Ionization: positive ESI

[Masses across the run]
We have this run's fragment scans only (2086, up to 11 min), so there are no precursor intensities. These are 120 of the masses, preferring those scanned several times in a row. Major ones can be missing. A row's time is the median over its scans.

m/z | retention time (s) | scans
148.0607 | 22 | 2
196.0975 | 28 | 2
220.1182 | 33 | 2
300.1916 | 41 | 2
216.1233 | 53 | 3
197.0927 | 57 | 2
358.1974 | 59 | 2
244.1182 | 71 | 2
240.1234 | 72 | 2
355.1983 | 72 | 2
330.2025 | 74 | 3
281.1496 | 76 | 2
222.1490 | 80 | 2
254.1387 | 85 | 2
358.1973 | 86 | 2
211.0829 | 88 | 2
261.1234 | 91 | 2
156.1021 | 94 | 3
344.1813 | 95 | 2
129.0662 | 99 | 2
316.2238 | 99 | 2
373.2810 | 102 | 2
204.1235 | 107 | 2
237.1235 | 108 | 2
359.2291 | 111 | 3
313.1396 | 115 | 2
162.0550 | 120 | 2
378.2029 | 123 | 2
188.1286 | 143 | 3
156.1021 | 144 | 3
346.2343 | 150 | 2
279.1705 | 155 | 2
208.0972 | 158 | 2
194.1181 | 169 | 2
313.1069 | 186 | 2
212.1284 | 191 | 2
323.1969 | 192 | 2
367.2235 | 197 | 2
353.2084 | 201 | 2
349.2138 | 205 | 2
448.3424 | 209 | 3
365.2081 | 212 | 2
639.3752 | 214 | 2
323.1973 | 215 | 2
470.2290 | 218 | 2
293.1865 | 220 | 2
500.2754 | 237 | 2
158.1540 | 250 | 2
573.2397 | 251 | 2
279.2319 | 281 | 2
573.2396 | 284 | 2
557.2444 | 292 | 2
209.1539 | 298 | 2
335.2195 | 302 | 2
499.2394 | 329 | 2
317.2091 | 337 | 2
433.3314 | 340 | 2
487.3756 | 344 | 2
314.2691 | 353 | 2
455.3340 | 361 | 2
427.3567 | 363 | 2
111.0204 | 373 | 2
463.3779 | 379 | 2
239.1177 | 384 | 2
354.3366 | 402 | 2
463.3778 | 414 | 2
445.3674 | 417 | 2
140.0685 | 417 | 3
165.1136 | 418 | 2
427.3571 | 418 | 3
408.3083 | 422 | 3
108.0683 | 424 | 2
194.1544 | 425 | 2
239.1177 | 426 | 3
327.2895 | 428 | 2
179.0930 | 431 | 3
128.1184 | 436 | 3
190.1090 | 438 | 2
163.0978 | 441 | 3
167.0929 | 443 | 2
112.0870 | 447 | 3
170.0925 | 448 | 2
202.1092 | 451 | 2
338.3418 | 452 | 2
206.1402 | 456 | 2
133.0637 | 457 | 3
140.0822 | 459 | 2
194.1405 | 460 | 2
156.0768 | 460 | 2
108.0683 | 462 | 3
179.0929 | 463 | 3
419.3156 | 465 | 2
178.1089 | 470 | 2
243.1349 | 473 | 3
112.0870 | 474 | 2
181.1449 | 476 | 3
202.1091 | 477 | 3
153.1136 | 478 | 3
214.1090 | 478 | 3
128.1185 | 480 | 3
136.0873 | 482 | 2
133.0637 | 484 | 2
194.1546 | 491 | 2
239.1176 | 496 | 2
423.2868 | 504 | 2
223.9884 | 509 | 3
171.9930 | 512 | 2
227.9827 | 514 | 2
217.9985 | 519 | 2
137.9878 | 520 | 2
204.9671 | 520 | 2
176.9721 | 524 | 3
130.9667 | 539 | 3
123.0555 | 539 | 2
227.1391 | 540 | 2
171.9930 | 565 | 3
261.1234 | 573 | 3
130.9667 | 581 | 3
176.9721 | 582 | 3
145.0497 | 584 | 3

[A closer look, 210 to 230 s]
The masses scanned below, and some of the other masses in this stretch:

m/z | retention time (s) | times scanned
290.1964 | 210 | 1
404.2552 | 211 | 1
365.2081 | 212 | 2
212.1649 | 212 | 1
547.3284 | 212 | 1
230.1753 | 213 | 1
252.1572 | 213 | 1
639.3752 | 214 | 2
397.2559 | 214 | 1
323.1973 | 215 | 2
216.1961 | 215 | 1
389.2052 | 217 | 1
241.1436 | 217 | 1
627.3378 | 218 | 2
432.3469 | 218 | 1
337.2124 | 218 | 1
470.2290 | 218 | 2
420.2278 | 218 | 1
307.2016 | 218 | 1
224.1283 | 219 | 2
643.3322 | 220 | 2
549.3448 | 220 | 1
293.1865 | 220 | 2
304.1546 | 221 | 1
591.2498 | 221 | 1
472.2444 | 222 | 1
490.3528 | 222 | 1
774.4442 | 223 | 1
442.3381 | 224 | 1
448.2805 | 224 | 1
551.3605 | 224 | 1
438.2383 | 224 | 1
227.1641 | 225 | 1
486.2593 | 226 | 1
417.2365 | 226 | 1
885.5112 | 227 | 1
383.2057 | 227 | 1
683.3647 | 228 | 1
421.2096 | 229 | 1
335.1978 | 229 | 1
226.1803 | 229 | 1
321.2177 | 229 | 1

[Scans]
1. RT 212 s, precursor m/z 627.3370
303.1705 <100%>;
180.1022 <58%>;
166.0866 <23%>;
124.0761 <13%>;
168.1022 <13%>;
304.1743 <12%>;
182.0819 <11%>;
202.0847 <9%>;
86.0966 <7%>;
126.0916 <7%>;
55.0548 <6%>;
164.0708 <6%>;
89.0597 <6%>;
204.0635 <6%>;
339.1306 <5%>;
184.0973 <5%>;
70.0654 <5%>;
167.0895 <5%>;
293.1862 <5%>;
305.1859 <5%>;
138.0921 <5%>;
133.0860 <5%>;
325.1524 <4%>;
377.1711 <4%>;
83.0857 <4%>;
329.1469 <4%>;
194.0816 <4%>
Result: Tentative composition C33H47N4O8+. Another ion of the same compound would help confirm this. (p = 0.61).
Peak assignments:
m/z 55.0548 C4H7+
m/z 70.0654 C4H8N+
m/z 83.0857 C6H11+
m/z 86.0966 C5H12N+
m/z 124.0761 C7H10NO+
m/z 126.0916 C7H12NO+
m/z 138.0921 C8H12NO+
m/z 164.0708 C9H10NO2+
m/z 166.0866 C9H12NO2+
m/z 168.1022 C9H14NO2+
m/z 180.1022 C10H14NO2+
m/z 182.0819 C9H12NO3+
m/z 184.0973 C9H14NO3+
m/z 194.0816 C10H12NO3+
m/z 293.1862 C16H25N2O3+
m/z 303.1705 C17H23N2O3+
m/z 305.1859 C17H25N2O3+
m/z 329.1469 C13H21N4O6+
m/z 339.1306 C14H19N4O6+
m/z 377.1711 C19H25N2O6+

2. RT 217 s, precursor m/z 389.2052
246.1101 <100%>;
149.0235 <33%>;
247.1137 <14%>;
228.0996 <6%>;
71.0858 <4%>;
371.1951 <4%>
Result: Tentative composition C19H30N2NaO5+. (p = 0.51).
Peak assignments:
m/z 71.0858 C5H11+
m/z 149.0235 C8H5O3+
m/z 228.0996 C12H15NNaO2+
m/z 246.1101 C12H17NNaO3+
m/z 371.1951 C19H28N2NaO4+ loss of H2O

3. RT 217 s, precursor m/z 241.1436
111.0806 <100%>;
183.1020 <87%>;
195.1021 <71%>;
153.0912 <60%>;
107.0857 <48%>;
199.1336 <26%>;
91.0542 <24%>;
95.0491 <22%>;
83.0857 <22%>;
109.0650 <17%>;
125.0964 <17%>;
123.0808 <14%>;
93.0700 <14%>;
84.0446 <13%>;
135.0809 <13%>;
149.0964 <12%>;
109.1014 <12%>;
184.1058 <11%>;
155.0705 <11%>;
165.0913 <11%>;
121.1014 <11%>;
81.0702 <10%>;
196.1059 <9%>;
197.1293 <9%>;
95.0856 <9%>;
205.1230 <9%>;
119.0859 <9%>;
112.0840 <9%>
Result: Likely formula C13H20O4 ([M+H]+, ion C13H21O4+). (p = 0.95).
Peak assignments:
m/z 81.0702 C6H9+
m/z 83.0857 C6H11+
m/z 91.0542 C7H7+
m/z 93.0700 C7H9+
m/z 95.0491 C6H7O+
m/z 95.0856 C7H11+
m/z 107.0857 C8H11+
m/z 109.0650 C7H9O+
m/z 109.1014 C8H13+
m/z 111.0806 C7H11O+
m/z 119.0859 C9H11+
m/z 121.1014 C9H13+
m/z 123.0808 C8H11O+
m/z 125.0964 C8H13O+
m/z 135.0809 C9H11O+
m/z 149.0964 C10H13O+ loss of C3H8O3
m/z 153.0912 C9H13O2+ loss of C4H8O2
m/z 155.0705 C8H11O3+ loss of C5H10O
m/z 165.0913 C10H13O2+ loss of C3H8O2
m/z 183.1020 C10H15O3+ loss of C3H6O
m/z 195.1021 C11H15O3+ loss of C2H6O
m/z 199.1336 C11H19O3+ loss of C2H2O
m/z 205.1230 C13H17O2+ loss of 2 H2O

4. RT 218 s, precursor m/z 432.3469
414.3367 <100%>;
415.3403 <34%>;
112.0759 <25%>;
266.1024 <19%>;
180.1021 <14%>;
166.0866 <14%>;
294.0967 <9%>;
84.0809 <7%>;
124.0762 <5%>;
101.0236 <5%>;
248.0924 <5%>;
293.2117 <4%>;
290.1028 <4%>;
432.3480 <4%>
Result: Likely formula C27H45NO3 ([M+H]+, ion C27H46NO3+). (p = 0.96). Class: Steroids and steroid derivatives.
Peak assignments:
m/z 84.0809 C5H10N+
m/z 101.0236 C4H5O3+
m/z 112.0759 C6H10NO+
m/z 124.0762 C7H10NO+
m/z 166.0866 C9H12NO2+
m/z 180.1021 C10H14NO2+
m/z 293.2117 C18H29O3+
m/z 414.3367 C27H44NO2+ loss of H2O
m/z 432.3480 C27H46NO3+ (precursor)

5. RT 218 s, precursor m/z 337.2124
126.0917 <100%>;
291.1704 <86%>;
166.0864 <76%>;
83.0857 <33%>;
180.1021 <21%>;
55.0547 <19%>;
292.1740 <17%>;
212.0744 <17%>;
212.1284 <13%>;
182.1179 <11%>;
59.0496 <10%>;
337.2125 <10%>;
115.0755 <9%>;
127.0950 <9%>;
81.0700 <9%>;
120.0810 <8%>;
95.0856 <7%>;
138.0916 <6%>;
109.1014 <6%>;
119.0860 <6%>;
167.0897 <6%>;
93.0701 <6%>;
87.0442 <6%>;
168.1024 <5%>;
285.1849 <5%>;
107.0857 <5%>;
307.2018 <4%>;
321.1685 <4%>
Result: Tentative composition C18H29N2O4+. (p = 0.57).
Peak assignments:
m/z 55.0547 C4H7+
m/z 59.0496 C3H7O+
m/z 81.0700 C6H9+
m/z 83.0857 C6H11+
m/z 87.0442 C4H7O2+
m/z 93.0701 C7H9+
m/z 95.0856 C7H11+
m/z 107.0857 C8H11+
m/z 109.1014 C8H13+
m/z 115.0755 C6H11O2+
m/z 119.0860 C9H11+
m/z 120.0810 C8H10N+
m/z 126.0917 C7H12NO+
m/z 138.0916 C8H12NO+
m/z 166.0864 C9H12NO2+
m/z 168.1024 C9H14NO2+
m/z 180.1021 C10H14NO2+
m/z 182.1179 C10H16NO2+
m/z 212.1284 C11H18NO3+
m/z 291.1704 C16H23N2O3+ loss of C2H6O
m/z 307.2018 C17H27N2O3+ loss of CH2O
m/z 337.2125 C18H29N2O4+ (precursor)

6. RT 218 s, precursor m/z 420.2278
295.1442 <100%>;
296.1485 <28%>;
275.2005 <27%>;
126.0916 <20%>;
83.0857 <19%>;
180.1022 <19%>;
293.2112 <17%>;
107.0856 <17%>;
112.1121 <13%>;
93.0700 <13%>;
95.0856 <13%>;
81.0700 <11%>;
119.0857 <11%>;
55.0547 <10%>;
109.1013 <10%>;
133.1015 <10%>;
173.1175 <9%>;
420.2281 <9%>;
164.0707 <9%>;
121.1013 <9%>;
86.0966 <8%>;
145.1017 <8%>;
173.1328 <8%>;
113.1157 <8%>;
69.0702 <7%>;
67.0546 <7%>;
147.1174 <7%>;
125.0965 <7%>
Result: Tentative composition C25H30N3O3+. A better scan would help confirm this. (p = 0.63).
Peak assignments:
m/z 55.0547 C4H7+
m/z 67.0546 C5H7+
m/z 69.0702 C5H9+
m/z 81.0700 C6H9+
m/z 83.0857 C6H11+
m/z 86.0966 C5H12N+
m/z 93.0700 C7H9+
m/z 95.0856 C7H11+
m/z 107.0856 C8H11+
m/z 109.1013 C8H13+
m/z 112.1121 C7H14N+
m/z 119.0857 C9H11+
m/z 121.1013 C9H13+
m/z 125.0965 C8H13O+
m/z 126.0916 C7H12NO+
m/z 133.1015 C10H13+
m/z 145.1017 C11H13+
m/z 147.1174 C11H15+
m/z 164.0707 C9H10NO2+
m/z 173.1175 C9H17O3+
m/z 173.1328 C13H17+
m/z 180.1022 C10H14NO2+
m/z 295.1442 C18H19N2O2+
m/z 420.2281 C25H30N3O3+ (precursor)

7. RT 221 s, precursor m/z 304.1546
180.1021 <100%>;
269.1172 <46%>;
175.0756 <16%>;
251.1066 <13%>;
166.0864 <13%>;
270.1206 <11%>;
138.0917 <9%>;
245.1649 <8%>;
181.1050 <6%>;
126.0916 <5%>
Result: Ion formula C17H22NO4+; adduct and structure open. (p = 1.00).
Peak assignments:
m/z 166.0864 C9H12NO2+
m/z 175.0756 C11H11O2+
m/z 180.1021 C10H14NO2+
m/z 251.1066 C17H15O2+ loss of 2 H2O + NH3
m/z 269.1172 C17H17O3+ loss of H2O + NH3

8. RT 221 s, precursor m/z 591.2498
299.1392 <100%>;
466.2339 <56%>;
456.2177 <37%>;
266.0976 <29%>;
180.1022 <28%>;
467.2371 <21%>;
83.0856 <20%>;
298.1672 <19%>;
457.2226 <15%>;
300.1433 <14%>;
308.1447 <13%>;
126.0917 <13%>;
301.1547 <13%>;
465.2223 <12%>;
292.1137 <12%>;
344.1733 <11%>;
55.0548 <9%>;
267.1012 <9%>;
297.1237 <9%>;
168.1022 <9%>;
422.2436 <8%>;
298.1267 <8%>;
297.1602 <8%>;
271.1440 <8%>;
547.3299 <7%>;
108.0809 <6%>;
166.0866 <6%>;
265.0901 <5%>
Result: Likely formula C33H35FN2O7 ([M+H]+, ion C33H36FN2O7+). (p = 0.75).
Peak assignments:
m/z 55.0548 C4H7+
m/z 83.0856 C6H11+
m/z 108.0809 C7H10N+
m/z 126.0917 C7H12NO+
m/z 166.0866 C9H12NO2+
m/z 168.1022 C9H14NO2+
m/z 180.1022 C10H14NO2+
m/z 271.1440 C16H19N2O2+
m/z 292.1137 C19H15FNO+
m/z 297.1237 C17H17N2O3+
m/z 297.1602 C18H21N2O2+
m/z 298.1672 C12H25FNO6+
m/z 299.1392 C17H19N2O3+
m/z 301.1547 C17H21N2O3+
m/z 344.1733 C19H24N2O4+•
m/z 465.2223 C32H30FO2+

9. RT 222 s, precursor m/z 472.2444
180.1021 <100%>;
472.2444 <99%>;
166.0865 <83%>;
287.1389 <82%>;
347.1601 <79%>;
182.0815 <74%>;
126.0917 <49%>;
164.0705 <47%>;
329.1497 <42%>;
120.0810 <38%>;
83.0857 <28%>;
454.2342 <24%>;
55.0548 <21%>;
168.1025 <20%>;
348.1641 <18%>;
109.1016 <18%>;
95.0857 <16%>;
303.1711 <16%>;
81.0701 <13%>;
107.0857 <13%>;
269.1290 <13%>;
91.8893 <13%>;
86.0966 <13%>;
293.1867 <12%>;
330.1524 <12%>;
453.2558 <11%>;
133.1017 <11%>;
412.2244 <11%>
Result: Tentative composition C25H34N3O6+. (p = 0.59).
Peak assignments:
m/z 55.0548 C4H7+
m/z 81.0701 C6H9+
m/z 83.0857 C6H11+
m/z 86.0966 C5H12N+
m/z 95.0857 C7H11+
m/z 107.0857 C8H11+
m/z 109.1016 C8H13+
m/z 120.0810 C8H10N+
m/z 126.0917 C7H12NO+
m/z 133.1017 C10H13+
m/z 164.0705 C9H10NO2+
m/z 166.0865 C9H12NO2+
m/z 168.1025 C9H14NO2+
m/z 180.1021 C10H14NO2+
m/z 182.0815 C9H12NO3+
m/z 269.1290 C16H17N2O2+
m/z 287.1389 C16H19N2O3+
m/z 293.1867 C16H25N2O3+
m/z 303.1711 C17H23N2O3+
m/z 329.1497 C18H21N2O4+
m/z 347.1601 C18H23N2O5+
m/z 412.2244 C23H30N3O4+ loss of C2H4O2
m/z 454.2342 C25H32N3O5+ loss of H2O
m/z 472.2444 C25H34N3O6+ (precursor)

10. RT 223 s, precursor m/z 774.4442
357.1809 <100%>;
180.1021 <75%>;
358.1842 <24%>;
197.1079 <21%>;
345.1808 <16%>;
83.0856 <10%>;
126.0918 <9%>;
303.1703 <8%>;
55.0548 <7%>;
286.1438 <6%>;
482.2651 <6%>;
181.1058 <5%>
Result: By mass alone: 126.0918 C7H12NO+, 83.0856 C6H11+, 55.0548 C4H7+.

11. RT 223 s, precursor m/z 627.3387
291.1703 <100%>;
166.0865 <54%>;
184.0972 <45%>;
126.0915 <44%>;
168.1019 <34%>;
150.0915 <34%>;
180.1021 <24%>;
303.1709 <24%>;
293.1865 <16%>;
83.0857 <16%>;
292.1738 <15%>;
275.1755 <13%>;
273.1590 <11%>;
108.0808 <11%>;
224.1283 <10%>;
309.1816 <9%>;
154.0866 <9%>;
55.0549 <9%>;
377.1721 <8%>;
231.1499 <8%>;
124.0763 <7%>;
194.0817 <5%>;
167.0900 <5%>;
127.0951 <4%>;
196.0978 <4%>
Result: Likely formula C33H46N4O8 ([M+H]+, ion C33H47N4O8+). (p = 0.79). Class: Tetrapyrroles and derivatives.
Peak assignments:
m/z 55.0549 C4H7+
m/z 83.0857 C6H11+
m/z 108.0808 C7H10N+
m/z 124.0763 C7H10NO+
m/z 126.0915 C7H12NO+
m/z 150.0915 C9H12NO+
m/z 154.0866 C8H12NO2+
m/z 166.0865 C9H12NO2+
m/z 168.1019 C9H14NO2+
m/z 180.1021 C10H14NO2+
m/z 184.0972 C9H14NO3+
m/z 194.0817 C10H12NO3+
m/z 196.0978 C10H14NO3+
m/z 224.1283 C12H18NO3+
m/z 231.1499 C14H19N2O+
m/z 275.1755 C16H23N2O2+
m/z 291.1703 C16H23N2O3+
m/z 293.1865 C16H25N2O3+
m/z 303.1709 C17H23N2O3+
m/z 309.1816 C16H25N2O4+
m/z 377.1721 C19H25N2O6+

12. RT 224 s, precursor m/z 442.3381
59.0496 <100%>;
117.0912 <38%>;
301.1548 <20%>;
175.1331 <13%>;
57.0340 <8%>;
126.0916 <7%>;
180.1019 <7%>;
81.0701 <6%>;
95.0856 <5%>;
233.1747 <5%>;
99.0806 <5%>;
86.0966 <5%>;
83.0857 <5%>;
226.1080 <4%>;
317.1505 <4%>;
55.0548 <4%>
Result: [M+NH4]+ of C21H44O8; best candidate, uncertain: PPG (7), CC(O)COC(C)COC(C)COC(C)COC(C)COC(C)COC(C)CO. A better scan would help confirm this. (p = 0.66).
Peak assignments:
m/z 55.0548 C4H7+
m/z 57.0340 C3H5O+
m/z 59.0496 C3H7O+
m/z 81.0701 C6H9+
m/z 83.0857 C6H11+
m/z 95.0856 C7H11+
m/z 99.0806 C6H11O+
m/z 117.0912 C6H13O2+
m/z 175.1331 C9H19O3+
m/z 180.1019 C10H14NO2+
m/z 233.1747 C12H25O4+
Possible structures for C21H44O8 [M+NH4]+ (probability):
PPG (7), CC(O)COC(C)COC(C)COC(C)COC(C)COC(C)COC(C)CO, p=66%
not listed, p=34%

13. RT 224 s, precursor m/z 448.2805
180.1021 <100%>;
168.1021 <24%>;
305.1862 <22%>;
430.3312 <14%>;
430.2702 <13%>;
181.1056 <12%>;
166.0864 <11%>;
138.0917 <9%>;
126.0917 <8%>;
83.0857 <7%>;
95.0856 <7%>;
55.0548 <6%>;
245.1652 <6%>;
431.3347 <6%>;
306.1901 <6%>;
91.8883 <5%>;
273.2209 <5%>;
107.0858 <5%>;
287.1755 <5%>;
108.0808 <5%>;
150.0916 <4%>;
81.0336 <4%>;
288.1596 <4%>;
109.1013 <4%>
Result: Tentative composition C24H38N3O5+. (p = 0.61).
Peak assignments:
m/z 55.0548 C4H7+
m/z 81.0336 C5H5O+
m/z 83.0857 C6H11+
m/z 95.0856 C7H11+
m/z 107.0858 C8H11+
m/z 108.0808 C7H10N+
m/z 109.1013 C8H13+
m/z 126.0917 C7H12NO+
m/z 138.0917 C8H12NO+
m/z 150.0916 C9H12NO+
m/z 166.0864 C9H12NO2+
m/z 168.1021 C9H14NO2+
m/z 180.1021 C10H14NO2+
m/z 245.1652 C15H21N2O+
m/z 273.2209 C19H29O+
m/z 287.1755 C17H23N2O2+
m/z 288.1596 C17H22NO3+
m/z 305.1862 C17H25N2O3+
m/z 430.2702 C24H36N3O4+ loss of H2O

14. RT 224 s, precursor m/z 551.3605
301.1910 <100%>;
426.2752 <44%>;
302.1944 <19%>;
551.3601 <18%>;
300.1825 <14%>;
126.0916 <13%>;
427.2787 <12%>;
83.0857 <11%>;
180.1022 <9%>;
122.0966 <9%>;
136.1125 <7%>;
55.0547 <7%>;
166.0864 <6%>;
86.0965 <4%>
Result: Tentative composition C32H47N4O4+. (p = 0.50).
Peak assignments:
m/z 55.0547 C4H7+
m/z 83.0857 C6H11+
m/z 86.0965 C5H12N+
m/z 122.0966 C8H12N+
m/z 126.0916 C7H12NO+
m/z 136.1125 C9H14N+
m/z 166.0864 C9H12NO2+
m/z 180.1022 C10H14NO2+
m/z 301.1910 C18H25N2O2+
m/z 426.2752 C25H36N3O3+
m/z 551.3601 C32H47N4O4+ (precursor)

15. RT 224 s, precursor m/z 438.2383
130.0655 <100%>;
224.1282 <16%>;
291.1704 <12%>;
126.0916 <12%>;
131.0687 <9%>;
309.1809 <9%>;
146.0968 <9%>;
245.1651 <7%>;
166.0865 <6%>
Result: Likely formula C25H31N3O4 ([M+H]+, ion C25H32N3O4+). (p = 0.72).
Peak assignments:
m/z 126.0916 C7H12NO+
m/z 130.0655 C9H8N+
m/z 146.0968 C10H12N+
m/z 166.0865 C9H12NO2+
m/z 224.1282 C12H18NO3+
m/z 245.1651 C15H21N2O+
m/z 291.1704 C16H23N2O3+
m/z 309.1809 C16H25N2O4+

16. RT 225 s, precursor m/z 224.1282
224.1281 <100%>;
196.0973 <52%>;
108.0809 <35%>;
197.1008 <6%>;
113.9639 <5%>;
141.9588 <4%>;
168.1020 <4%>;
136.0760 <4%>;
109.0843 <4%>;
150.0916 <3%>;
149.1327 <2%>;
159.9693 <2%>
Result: Tentative composition C12H18NO3+. (p = 0.62).
Peak assignments:
m/z 108.0809 C7H10N+
m/z 136.0760 C8H10NO+ loss of C4H8O2
m/z 149.1327 C11H17+ loss of CHNO3
m/z 150.0916 C9H12NO+ loss of C3H6O2
m/z 168.1020 C9H14NO2+ loss of C3H4O
m/z 196.0973 C10H14NO3+ loss of C2H4
m/z 224.1281 C12H18NO3+ (precursor)

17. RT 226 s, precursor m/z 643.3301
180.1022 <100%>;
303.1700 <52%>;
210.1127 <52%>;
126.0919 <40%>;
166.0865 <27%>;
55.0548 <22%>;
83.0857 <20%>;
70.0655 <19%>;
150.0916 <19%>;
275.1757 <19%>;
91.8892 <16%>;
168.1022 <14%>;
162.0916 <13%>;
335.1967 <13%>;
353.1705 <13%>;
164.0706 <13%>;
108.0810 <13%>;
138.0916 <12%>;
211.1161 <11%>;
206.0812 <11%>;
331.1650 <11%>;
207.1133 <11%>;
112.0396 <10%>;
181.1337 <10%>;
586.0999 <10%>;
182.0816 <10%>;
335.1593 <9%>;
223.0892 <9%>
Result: Tentative composition C28H47N6O11+. The call may need more than this one scan. (p = 0.67).
Peak assignments:
m/z 55.0548 C4H7+
m/z 70.0655 C4H8N+
m/z 83.0857 C6H11+
m/z 108.0810 C7H10N+
m/z 112.0396 C5H6NO2+
m/z 126.0919 C7H12NO+
m/z 138.0916 C8H12NO+
m/z 150.0916 C9H12NO+
m/z 162.0916 C10H12NO+
m/z 164.0706 C9H10NO2+
m/z 166.0865 C9H12NO2+
m/z 168.1022 C9H14NO2+
m/z 180.1022 C10H14NO2+
m/z 181.1337 C10H17N2O+
m/z 182.0816 C9H12NO3+
m/z 206.0812 C11H12NO3+
m/z 207.1133 C11H15N2O2+
m/z 210.1127 C11H16NO3+
m/z 275.1757 C16H23N2O2+
m/z 303.1700 C17H23N2O3+
m/z 331.1650 C18H23N2O4+
m/z 335.1967 C18H27N2O4+
m/z 353.1705 C17H25N2O6+

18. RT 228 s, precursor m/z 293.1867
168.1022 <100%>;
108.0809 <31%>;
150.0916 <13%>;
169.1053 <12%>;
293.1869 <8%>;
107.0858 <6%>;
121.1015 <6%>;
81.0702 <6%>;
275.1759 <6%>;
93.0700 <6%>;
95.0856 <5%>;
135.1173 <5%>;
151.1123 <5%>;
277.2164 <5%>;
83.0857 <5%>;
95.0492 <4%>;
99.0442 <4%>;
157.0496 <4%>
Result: Tentative composition C16H25N2O3+. A better scan would help confirm this. (p = 0.81).
Peak assignments:
m/z 81.0702 C6H9+
m/z 83.0857 C6H11+
m/z 93.0700 C7H9+
m/z 95.0492 C6H7O+
m/z 95.0856 C7H11+
m/z 99.0442 C5H7O2+
m/z 107.0858 C8H11+
m/z 108.0809 C7H10N+
m/z 121.1015 C9H13+
m/z 135.1173 C10H15+
m/z 150.0916 C9H12NO+
m/z 151.1123 C10H15O+
m/z 168.1022 C9H14NO2+
m/z 275.1759 C16H23N2O2+ loss of H2O
m/z 293.1869 C16H25N2O3+ (precursor)

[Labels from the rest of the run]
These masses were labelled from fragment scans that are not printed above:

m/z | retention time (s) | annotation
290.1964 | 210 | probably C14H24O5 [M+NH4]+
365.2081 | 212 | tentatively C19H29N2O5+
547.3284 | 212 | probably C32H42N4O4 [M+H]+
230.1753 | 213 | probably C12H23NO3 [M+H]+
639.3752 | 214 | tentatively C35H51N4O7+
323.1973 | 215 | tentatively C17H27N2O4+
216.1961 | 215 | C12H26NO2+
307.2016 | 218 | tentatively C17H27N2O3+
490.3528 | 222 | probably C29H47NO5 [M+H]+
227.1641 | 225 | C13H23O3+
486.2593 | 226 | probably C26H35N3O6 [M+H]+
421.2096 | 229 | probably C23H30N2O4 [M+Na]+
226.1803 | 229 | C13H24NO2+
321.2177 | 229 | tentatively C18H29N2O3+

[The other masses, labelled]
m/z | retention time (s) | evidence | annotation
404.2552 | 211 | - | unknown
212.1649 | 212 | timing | probably [M+H-H2O]+ of the molecule that gives 230.1753 (C12H23NO3)
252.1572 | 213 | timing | probably [M+Na]+ of the molecule that gives 230.1753 (C12H23NO3)
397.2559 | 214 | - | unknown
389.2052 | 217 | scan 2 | tentatively C19H30N2NaO5+
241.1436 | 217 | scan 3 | probably C13H20O4 [M+H]+
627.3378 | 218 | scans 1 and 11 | probably C33H46N4O8 [M+H]+
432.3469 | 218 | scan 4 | probably C27H45NO3 [M+H]+
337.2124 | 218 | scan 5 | tentatively C18H29N2O4+
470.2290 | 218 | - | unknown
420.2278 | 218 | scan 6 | tentatively C25H30N3O3+
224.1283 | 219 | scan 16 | tentatively C12H18NO3+
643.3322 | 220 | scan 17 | tentatively C28H47N6O11+
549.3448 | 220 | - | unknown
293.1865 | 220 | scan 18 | tentatively C16H25N2O3+
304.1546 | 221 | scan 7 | C17H22NO4+
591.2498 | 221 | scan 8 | probably C33H35FN2O7 [M+H]+
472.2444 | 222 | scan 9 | tentatively C25H34N3O6+
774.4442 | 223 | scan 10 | unknown
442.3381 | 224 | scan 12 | tentatively PPG (7), C21H44O8 [M+NH4]+, usually a lab contaminant
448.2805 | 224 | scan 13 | tentatively C24H38N3O5+
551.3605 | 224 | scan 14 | tentatively C32H47N4O4+
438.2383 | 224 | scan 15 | probably C25H31N3O4 [M+H]+
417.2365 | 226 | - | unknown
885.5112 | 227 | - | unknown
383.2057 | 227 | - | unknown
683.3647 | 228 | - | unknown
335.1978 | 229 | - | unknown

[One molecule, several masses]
- At 213 s, 3 masses probably come from one molecule, C12H23NO3: 230.1753 [M+H]+, 252.1572 [M+Na]+ and 212.1649 [M+H-H2O]+.